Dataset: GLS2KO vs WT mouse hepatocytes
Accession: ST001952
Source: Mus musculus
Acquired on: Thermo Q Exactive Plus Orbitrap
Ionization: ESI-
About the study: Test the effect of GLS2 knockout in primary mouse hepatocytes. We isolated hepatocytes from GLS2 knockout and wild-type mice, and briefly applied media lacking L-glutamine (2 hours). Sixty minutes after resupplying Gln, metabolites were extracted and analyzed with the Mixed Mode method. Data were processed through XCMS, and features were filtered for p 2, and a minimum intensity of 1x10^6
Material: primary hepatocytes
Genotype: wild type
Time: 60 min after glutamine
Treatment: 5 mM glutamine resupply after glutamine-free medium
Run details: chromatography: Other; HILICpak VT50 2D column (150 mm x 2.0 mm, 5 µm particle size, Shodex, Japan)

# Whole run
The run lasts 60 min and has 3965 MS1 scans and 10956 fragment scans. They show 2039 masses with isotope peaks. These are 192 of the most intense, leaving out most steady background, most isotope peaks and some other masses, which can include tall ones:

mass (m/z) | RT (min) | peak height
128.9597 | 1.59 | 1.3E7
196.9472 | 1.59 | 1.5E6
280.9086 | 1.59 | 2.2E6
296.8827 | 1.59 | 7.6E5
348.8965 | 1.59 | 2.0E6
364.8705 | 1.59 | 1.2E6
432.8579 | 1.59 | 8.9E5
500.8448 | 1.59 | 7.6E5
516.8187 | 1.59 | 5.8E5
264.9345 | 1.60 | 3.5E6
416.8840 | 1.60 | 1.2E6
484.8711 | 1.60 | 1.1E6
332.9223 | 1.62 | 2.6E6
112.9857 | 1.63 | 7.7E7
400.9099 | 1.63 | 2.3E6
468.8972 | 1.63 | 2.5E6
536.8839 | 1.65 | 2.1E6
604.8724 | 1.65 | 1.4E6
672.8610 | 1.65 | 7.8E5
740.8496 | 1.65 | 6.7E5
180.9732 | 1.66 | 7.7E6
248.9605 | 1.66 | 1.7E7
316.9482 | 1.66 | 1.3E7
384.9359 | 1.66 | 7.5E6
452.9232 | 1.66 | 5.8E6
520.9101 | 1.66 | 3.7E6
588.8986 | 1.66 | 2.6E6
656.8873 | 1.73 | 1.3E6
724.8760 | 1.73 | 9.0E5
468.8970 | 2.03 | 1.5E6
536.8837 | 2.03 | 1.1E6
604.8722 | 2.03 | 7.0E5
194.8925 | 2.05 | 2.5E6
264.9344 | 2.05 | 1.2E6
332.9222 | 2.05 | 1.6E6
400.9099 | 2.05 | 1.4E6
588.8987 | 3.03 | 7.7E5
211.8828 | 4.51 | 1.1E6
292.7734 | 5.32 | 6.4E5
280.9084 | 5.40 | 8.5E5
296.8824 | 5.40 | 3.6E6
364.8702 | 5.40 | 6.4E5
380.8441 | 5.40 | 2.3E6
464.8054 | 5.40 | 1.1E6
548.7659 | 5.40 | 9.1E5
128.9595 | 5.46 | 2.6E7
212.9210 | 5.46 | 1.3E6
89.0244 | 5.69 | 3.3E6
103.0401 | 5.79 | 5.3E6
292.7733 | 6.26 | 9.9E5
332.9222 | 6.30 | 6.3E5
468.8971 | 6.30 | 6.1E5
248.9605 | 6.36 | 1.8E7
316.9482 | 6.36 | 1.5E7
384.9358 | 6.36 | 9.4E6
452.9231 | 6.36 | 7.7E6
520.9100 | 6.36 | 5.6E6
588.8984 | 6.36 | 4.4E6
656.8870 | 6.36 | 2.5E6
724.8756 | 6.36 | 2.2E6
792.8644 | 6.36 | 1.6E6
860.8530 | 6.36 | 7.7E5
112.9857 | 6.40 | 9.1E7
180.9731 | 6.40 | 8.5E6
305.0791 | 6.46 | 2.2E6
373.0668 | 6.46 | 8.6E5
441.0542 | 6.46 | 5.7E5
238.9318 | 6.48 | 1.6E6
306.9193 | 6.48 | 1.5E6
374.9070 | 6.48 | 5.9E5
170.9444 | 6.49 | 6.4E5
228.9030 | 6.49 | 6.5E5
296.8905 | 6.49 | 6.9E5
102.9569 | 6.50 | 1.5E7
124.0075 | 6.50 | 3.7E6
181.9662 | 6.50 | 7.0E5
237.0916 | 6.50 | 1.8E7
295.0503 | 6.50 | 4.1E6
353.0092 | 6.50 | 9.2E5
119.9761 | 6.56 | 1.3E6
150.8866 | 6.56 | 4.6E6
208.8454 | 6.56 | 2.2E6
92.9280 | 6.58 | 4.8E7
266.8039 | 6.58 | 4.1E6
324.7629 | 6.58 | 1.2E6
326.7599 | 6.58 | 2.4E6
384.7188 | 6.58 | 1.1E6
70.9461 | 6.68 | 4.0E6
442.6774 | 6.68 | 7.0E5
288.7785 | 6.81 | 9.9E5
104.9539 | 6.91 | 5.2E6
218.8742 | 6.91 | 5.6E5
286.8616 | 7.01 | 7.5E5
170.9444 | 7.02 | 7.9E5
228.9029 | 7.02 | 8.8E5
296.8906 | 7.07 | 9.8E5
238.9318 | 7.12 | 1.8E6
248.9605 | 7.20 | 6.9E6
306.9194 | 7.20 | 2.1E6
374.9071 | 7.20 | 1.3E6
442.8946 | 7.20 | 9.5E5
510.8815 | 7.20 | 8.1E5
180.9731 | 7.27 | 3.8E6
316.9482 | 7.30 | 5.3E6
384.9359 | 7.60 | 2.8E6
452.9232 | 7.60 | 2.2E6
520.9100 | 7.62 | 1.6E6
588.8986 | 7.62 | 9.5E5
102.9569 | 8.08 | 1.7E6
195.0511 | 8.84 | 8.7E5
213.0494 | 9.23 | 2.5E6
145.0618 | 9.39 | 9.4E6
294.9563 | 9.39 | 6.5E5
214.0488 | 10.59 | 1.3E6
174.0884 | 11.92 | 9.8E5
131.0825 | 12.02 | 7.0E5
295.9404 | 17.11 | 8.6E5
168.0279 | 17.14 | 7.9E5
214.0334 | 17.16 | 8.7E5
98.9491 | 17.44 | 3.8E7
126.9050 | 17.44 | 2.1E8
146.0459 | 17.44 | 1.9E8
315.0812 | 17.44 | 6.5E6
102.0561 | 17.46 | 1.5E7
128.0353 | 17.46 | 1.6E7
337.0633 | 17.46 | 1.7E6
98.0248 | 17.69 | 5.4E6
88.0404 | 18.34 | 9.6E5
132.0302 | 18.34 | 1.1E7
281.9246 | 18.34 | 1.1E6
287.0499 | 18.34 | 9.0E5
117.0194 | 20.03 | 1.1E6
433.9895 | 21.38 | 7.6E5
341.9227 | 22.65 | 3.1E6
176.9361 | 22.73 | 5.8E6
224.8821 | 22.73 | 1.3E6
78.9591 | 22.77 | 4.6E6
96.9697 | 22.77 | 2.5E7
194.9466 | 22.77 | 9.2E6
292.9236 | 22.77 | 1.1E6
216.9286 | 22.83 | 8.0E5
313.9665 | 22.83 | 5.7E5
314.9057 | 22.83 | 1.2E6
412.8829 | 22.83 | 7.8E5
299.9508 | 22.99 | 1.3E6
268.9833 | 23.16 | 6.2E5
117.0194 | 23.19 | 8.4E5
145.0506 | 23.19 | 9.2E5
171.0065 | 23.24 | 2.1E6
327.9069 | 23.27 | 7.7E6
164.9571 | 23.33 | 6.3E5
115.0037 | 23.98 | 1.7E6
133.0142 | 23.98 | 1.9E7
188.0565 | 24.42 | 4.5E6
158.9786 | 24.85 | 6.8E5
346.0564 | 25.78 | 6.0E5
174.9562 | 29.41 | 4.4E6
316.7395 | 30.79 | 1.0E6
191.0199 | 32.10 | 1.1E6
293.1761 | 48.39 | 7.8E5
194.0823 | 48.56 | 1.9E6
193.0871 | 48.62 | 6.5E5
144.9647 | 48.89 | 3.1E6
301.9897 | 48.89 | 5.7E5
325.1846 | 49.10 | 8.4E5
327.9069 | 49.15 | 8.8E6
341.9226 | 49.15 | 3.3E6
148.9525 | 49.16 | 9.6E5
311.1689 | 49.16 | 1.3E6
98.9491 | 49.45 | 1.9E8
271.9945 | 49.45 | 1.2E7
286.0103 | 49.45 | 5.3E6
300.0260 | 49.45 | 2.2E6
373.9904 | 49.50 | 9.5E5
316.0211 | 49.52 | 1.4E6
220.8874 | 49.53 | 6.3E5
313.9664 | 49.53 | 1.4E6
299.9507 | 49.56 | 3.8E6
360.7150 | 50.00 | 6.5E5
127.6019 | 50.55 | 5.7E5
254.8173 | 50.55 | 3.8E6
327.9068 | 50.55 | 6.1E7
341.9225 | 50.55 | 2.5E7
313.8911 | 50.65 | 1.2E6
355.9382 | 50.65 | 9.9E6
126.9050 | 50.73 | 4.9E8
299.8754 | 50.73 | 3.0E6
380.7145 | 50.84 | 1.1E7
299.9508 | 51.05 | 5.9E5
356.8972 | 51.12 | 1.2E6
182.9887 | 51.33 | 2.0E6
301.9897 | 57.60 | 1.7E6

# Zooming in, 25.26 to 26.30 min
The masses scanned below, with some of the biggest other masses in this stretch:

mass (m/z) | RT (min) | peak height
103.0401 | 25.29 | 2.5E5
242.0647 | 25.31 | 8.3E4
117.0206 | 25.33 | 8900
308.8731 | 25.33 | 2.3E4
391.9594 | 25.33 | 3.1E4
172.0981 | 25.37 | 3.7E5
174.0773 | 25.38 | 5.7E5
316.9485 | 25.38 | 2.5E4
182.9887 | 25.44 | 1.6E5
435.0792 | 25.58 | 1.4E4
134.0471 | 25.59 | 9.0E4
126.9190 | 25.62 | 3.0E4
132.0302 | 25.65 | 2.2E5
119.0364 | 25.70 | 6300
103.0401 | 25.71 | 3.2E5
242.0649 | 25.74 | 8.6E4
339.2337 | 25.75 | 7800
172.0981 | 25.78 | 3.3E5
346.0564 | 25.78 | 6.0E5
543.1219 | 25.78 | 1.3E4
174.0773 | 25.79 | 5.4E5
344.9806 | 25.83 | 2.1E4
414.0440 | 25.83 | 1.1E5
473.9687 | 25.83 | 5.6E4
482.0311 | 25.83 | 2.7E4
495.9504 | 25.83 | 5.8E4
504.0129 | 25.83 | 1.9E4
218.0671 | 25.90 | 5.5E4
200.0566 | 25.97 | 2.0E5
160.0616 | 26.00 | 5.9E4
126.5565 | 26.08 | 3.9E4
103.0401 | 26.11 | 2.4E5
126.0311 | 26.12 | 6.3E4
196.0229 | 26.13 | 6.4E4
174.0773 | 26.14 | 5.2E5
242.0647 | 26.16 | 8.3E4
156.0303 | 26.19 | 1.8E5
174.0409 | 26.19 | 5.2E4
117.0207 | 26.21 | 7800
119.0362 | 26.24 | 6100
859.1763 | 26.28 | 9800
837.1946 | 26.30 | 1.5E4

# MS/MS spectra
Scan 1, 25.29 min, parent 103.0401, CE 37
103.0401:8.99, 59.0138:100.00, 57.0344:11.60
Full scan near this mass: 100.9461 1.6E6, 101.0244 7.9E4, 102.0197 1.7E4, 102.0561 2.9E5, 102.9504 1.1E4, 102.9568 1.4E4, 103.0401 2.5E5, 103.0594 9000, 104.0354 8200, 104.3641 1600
The ion is C4H7O3-. (p = 1.00).
Fragment ions: m/z 57.0344 C3H5O-; m/z 59.0138 C2H3O2-; m/z 103.0401 C4H7O3- precursor

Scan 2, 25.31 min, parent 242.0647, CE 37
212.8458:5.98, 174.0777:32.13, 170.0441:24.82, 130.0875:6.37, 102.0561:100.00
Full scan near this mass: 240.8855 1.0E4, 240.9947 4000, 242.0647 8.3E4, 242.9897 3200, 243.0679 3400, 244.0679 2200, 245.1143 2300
Ion C8H13NNaO6-, likely [M-H+HCOONa]- of C7H13NO4; structure open. This ion alone may not settle the call. (p = 0.92).
Fragment ions: m/z 102.0561 C4H8NO2-; m/z 130.0875 C6H12NO2-; m/z 170.0441 C5H9NNaO4-; m/z 174.0777 C7H12NO4-

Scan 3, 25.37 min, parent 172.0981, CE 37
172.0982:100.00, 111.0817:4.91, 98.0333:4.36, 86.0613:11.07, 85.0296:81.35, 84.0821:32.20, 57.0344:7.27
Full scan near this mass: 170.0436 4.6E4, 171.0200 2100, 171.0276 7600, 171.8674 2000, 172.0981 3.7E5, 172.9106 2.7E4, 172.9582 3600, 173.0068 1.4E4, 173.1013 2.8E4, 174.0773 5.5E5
Ion C8H14NO3-, likely [M-H]- of C8H15NO3; structure open. (p = 0.99).
Fragment ions: m/z 57.0344 C3H5O-; m/z 84.0821 C5H10N-; m/z 85.0296 C4H5O2-; m/z 86.0613 C4H8NO-; m/z 111.0817 C7H11O-; m/z 172.0982 C8H14NO3- precursor
Chance of each structure for C8H15NO3 [M-H]-: 33% CC(C)(C(=O)O)N1CCOCC1; 67% something else

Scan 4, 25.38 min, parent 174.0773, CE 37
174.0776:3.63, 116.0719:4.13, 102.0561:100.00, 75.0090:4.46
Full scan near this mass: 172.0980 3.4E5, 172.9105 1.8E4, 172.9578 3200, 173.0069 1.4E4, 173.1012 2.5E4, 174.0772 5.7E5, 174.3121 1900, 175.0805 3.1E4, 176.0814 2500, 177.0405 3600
Ion C7H12NO4-, likely [M-H]- of C7H13NO4; structure open. (p = 0.98).
Fragment ions: m/z 75.0090 C2H3O3-; m/z 102.0561 C4H8NO2-; m/z 116.0719 C5H10NO2-; m/z 174.0776 C7H12NO4- precursor

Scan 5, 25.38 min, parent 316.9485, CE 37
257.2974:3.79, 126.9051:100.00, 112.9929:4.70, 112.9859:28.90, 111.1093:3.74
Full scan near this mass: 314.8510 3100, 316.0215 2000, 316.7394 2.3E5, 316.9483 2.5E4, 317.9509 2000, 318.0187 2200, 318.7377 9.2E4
Reads as inorganic or metal-containing ion. (p = 0.65) The spectrum may be mixed.

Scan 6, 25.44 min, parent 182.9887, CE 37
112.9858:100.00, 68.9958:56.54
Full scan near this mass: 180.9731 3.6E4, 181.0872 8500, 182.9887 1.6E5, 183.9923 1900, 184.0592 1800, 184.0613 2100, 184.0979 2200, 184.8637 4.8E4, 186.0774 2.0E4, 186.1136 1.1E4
The ion is C3HF6O2-. (p = 0.94).
Fragment ions: m/z 68.9958 CF3-; m/z 112.9858 C2F3O2-

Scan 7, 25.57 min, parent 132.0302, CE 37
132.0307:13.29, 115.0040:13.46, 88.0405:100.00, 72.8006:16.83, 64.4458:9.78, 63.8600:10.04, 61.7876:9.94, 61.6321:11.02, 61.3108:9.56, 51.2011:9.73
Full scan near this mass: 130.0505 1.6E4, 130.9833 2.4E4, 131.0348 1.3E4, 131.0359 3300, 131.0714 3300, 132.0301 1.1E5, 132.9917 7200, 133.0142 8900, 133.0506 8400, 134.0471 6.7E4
Likely Aspartic acid, NC(CC(=O)O)C(=O)O or a close isomer (C4H7NO4, [M-H]-). (p = 0.87). Class: Carboxylic acids and derivatives.
Fragment ions: m/z 88.0405 C3H6NO2-; m/z 115.0040 C4H3O4-; m/z 132.0307 C4H6NO4- precursor
Chance of each structure for C4H7NO4 [M-H]-: 48% Aspartic acid, NC(CC(=O)O)C(=O)O; 52% something else

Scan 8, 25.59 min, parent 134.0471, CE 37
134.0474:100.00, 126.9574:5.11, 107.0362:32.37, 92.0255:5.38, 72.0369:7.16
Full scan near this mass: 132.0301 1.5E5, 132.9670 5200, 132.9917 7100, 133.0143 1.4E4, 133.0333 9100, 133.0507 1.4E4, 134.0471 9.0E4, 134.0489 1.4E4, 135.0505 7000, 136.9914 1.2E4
The ion is C5H4N5-. (p = 1.00).
Fragment ions: m/z 92.0255 C4H2N3-; m/z 107.0362 C4H3N4-; m/z 134.0474 C5H4N5- precursor

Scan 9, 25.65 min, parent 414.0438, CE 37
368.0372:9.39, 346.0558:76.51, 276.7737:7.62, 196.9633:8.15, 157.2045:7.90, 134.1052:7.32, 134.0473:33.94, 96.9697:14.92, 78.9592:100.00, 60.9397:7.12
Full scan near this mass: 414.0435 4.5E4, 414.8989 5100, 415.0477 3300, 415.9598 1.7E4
The ion is C11H14N5NaO9P-. This ion alone may not settle the call. (p = 0.92).
Fragment ions: m/z 78.9592 O3P-; m/z 96.9697 H2O4P-; m/z 346.0558 C10H13N5O7P-; m/z 368.0372 C10H12N5NaO7P-

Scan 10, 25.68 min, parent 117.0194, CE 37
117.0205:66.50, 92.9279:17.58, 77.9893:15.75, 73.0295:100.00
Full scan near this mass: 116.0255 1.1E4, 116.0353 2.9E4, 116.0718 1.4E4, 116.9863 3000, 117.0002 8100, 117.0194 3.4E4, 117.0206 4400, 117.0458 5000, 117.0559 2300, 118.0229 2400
Ion C4H5O4-, likely [M-H]- of C4H6O4; structure open. (p = 0.95).
Fragment ions: m/z 73.0295 C3H5O2-; m/z 117.0205 C4H5O4- precursor
Chance of each structure for C4H6O4 [M-H]-: 36% Succinic acid, O=C(O)CCC(=O)O; 6% CC(O)C(=O)C(=O)O; 6% Methylmalonic acid, CC(C(=O)O)C(=O)O; 52% something else

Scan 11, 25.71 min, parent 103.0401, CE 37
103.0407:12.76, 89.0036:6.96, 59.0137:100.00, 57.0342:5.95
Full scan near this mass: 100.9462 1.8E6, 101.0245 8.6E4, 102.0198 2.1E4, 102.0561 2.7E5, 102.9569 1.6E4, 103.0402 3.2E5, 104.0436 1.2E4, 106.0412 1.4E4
The ion is C4H7O3-. (p = 1.00).
Fragment ions: m/z 57.0342 C3H5O-; m/z 59.0137 C2H3O2-; m/z 103.0407 C4H7O3- precursor

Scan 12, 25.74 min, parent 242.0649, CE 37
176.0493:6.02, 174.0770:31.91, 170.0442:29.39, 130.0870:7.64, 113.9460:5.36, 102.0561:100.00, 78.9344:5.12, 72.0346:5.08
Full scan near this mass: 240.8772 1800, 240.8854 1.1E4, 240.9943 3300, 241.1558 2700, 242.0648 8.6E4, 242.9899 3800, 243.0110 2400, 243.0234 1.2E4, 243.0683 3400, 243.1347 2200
Ion C8H13NNaO6-, likely [M-H+HCOONa]- of C7H13NO4; structure open. This ion alone may not settle the call. (p = 0.92).
Fragment ions: m/z 102.0561 C4H8NO2-; m/z 130.0870 C6H12NO2-; m/z 170.0442 C5H9NNaO4-; m/z 174.0770 C7H12NO4-

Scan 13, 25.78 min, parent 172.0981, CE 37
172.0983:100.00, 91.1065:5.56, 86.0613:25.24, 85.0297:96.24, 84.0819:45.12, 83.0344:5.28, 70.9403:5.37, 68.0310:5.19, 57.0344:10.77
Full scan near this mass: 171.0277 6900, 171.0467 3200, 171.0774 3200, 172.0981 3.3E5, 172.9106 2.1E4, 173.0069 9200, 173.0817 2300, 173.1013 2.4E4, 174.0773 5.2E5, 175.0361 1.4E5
The ion is C8H14NO3-. (p = 1.00).
Fragment ions: m/z 57.0344 C3H5O-; m/z 84.0819 C5H10N-; m/z 85.0297 C4H5O2-; m/z 86.0613 C4H8NO-; m/z 172.0983 C8H14NO3- precursor

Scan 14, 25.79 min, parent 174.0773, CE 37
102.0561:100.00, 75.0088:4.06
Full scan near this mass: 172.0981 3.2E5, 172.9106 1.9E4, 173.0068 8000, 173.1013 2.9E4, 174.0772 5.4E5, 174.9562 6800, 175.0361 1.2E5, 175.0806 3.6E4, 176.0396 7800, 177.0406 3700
Ion C7H12NO4-, likely [M-H]- of C7H13NO4; structure open. (p = 0.98).
Fragment ions: m/z 75.0088 C2H3O3-; m/z 102.0561 C4H8NO2-

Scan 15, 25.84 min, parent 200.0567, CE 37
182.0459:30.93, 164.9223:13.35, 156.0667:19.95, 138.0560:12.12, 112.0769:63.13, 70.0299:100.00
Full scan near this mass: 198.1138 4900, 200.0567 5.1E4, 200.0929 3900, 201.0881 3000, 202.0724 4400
Ion C8H10NO5-, likely [M-H]- of C8H11NO5; structure open. (p = 1.00).
Fragment ions: m/z 70.0299 C3H4NO-; m/z 112.0769 C6H10NO-; m/z 138.0560 C7H8NO2-; m/z 156.0667 C7H10NO3-; m/z 182.0459 C8H8NO4-
Chance of each structure for C8H11NO5 [M-H]-: 35% 2-(prop-2-enoylamino)pentanedioic acid, C=CC(=O)NC(CCC(=O)O)C(=O)O; 4% 4-(3-carboxypropylamino)-4-oxobut-2-enoic acid, O=C(O)C=CC(=O)NCCCC(=O)O; 61% something else

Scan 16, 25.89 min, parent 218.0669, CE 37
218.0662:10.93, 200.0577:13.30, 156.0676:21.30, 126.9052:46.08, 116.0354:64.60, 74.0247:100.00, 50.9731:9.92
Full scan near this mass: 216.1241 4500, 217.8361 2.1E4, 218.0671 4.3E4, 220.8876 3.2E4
Ion formula probably C8H12NO6-. This ion alone may not settle the call. (p = 0.59).
Fragment ions: m/z 74.0247 C2H4NO2-; m/z 116.0354 C4H6NO3-; m/z 156.0676 C7H10NO3-; m/z 218.0662 C8H12NO6- precursor

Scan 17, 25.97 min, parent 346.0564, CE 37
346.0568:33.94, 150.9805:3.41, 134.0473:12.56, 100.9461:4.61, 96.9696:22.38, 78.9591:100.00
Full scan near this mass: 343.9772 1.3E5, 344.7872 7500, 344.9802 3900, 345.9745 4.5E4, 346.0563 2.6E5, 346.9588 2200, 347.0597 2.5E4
Neutral formula C10H14N5O7P ([M-H]-); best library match adenosine 5'-monophosphate, SMILES Nc1ncnc2c1ncn2C1OC(COP(=O)(O)O)C(O)C1O. Ambiguous: 3'-AMP (Nc1ncnc2c1ncn2C1OC(CO)C(OP(=O)(O)O)C1O) fits too.
Fragment ions: m/z 78.9591 O3P-; m/z 96.9696 H2O4P-; m/z 134.0473 C5H4N5-; m/z 150.9805 C3H4O5P-; m/z 346.0568 C10H13N5O7P- precursor

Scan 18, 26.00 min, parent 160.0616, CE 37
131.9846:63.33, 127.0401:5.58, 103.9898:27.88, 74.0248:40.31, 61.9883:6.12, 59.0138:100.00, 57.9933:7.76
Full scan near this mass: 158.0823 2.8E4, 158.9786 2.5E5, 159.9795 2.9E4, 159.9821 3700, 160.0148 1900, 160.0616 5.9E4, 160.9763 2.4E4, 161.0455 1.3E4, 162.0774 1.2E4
The ion is C6H10NO4-. (p = 0.99).
Fragment ions: m/z 57.9933 CNO2-; m/z 59.0138 C2H3O2-; m/z 74.0248 C2H4NO2-

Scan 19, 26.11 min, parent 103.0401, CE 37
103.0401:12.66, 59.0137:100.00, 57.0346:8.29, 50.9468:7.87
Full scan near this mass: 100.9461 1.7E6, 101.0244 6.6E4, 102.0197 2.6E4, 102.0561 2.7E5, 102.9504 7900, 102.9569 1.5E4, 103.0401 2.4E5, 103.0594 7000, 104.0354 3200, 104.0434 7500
The ion is C4H7O3-. (p = 1.00).
Fragment ions: m/z 57.0346 C3H5O-; m/z 59.0137 C2H3O2-; m/z 103.0401 C4H7O3- precursor

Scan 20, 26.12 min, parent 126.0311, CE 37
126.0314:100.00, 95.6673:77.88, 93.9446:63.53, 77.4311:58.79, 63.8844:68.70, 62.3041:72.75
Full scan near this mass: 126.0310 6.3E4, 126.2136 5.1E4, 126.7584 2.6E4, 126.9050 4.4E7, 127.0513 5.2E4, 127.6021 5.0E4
Ion formula probably C4H4N3O2-. This scan alone may not settle the call. Some main peaks are unassigned, so the spectrum may be mixed. The spectrum may be mixed.

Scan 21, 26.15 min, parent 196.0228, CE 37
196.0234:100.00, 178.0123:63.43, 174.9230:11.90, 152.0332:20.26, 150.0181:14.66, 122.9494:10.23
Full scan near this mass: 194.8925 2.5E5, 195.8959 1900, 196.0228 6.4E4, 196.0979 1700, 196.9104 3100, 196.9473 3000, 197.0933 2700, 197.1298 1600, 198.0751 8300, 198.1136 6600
The ion is C6H7NNaO5-. This ion alone may not settle the call. (p = 0.98).
Fragment ions: m/z 150.0181 C5H5NNaO3-; m/z 152.0332 C5H7NNaO3-; m/z 178.0123 C6H5NNaO4-; m/z 196.0234 C6H7NNaO5- precursor

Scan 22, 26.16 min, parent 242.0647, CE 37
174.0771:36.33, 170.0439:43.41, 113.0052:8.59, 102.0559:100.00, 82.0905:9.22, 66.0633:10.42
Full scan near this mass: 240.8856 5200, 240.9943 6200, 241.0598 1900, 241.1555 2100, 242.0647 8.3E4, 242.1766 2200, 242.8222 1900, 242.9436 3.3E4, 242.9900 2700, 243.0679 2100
Ion C8H13NNaO6-, likely [M-H+HCOONa]- of C7H13NO4; structure open. This ion alone may not settle the call. (p = 0.92).
Fragment ions: m/z 102.0559 C4H8NO2-; m/z 170.0439 C5H9NNaO4-; m/z 174.0771 C7H12NO4-

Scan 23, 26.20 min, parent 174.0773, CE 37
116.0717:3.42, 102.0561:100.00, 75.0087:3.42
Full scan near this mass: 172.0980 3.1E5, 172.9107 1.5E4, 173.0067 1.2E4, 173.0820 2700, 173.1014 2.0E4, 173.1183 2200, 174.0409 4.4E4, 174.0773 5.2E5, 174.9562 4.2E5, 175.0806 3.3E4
The ion is C7H12NO4-. (p = 1.00).
Fragment ions: m/z 102.0561 C4H8NO2-

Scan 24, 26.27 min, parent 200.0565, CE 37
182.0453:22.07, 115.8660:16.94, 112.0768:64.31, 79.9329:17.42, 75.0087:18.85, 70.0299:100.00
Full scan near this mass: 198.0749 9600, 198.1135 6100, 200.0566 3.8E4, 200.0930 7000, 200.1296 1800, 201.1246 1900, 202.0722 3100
Ion C8H10NO5-, likely [M-H]- of C8H11NO5; structure open. (p = 0.97). Class: Carboxylic acids and derivatives.
Fragment ions: m/z 70.0299 C3H4NO-; m/z 75.0087 C2H3O3-; m/z 112.0768 C6H10NO-; m/z 182.0453 C8H8NO4-
Chance of each structure for C8H11NO5 [M-H]-: 13% 2-(prop-2-enoylamino)pentanedioic acid, C=CC(=O)NC(CCC(=O)O)C(=O)O; 3% 4-(3-carboxypropylamino)-4-oxobut-2-enoic acid, O=C(O)C=CC(=O)NCCCC(=O)O; 84% something else

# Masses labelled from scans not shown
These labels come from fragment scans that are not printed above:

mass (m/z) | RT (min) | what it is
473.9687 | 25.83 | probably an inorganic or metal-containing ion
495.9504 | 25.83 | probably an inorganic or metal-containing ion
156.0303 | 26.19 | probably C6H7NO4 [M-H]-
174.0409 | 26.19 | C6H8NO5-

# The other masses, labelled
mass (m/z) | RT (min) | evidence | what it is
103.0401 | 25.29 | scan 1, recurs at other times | C4H7O3- (perhaps background, or a peak's tail)
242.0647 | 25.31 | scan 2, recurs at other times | probably C7H13NO4 [M-H+HCOONa]- (perhaps background, or a peak's tail)
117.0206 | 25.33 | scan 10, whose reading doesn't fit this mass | not assigned
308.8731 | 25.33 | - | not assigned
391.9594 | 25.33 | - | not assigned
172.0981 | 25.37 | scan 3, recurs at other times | probably C8H15NO3 [M-H]- (perhaps background, or a peak's tail)
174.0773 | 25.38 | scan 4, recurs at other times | probably C7H13NO4 [M-H]- (perhaps background, or a peak's tail)
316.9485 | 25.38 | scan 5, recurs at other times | probably an inorganic or metal-containing ion (perhaps background, or a peak's tail)
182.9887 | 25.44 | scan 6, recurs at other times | C3HF6O2- (perhaps background, or a peak's tail)
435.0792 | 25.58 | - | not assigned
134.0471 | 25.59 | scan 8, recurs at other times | C5H4N5- (perhaps background, or a peak's tail)
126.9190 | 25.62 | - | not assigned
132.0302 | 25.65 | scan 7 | likely Aspartic acid or an isomer, C4H7NO4 [M-H]-
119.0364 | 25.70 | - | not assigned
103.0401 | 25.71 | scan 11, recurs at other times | C4H7O3- (perhaps background, or a peak's tail)
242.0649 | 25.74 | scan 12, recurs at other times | probably C7H13NO4 [M-H+HCOONa]- (perhaps background, or a peak's tail)
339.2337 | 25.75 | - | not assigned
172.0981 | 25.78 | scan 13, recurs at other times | C8H14NO3- (perhaps background, or a peak's tail)
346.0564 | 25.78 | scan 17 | putatively adenosine 5'-monophosphate or an isomer, C10H14N5O7P [M-H]-
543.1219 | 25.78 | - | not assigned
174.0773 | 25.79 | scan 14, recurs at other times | probably C7H13NO4 [M-H]- (perhaps background, or a peak's tail)
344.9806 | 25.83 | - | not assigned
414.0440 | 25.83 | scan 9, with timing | probably [M-H+HCOONa]- of the molecule that gives 346.0564 (putatively adenosine 5'-monophosphate or an isomer)
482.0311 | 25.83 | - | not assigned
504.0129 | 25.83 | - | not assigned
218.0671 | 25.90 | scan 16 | tentatively C8H12NO6-
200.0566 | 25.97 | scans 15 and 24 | probably C8H11NO5 [M-H]-
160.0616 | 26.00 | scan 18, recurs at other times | C6H10NO4- (perhaps background, or a peak's tail)
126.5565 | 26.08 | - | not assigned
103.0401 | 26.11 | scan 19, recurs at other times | C4H7O3- (perhaps background, or a peak's tail)
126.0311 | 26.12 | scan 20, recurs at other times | tentatively C4H4N3O2- (the spectrum may be mixed) (perhaps background, or a peak's tail)
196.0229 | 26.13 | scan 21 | probably C6H7NNaO5-
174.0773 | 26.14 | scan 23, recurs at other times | C7H12NO4- (perhaps background, or a peak's tail)
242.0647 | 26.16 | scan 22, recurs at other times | probably C7H13NO4 [M-H+HCOONa]- (perhaps background, or a peak's tail)
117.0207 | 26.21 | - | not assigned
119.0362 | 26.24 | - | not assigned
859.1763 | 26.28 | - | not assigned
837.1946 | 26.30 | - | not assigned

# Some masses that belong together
- At 25.78 min, 2 masses probably come from one molecule, putatively adenosine 5'-monophosphate or an isomer (C10H14N5O7P): 346.0564 [M-H]- and 414.0440 [M-H+HCOONa]-.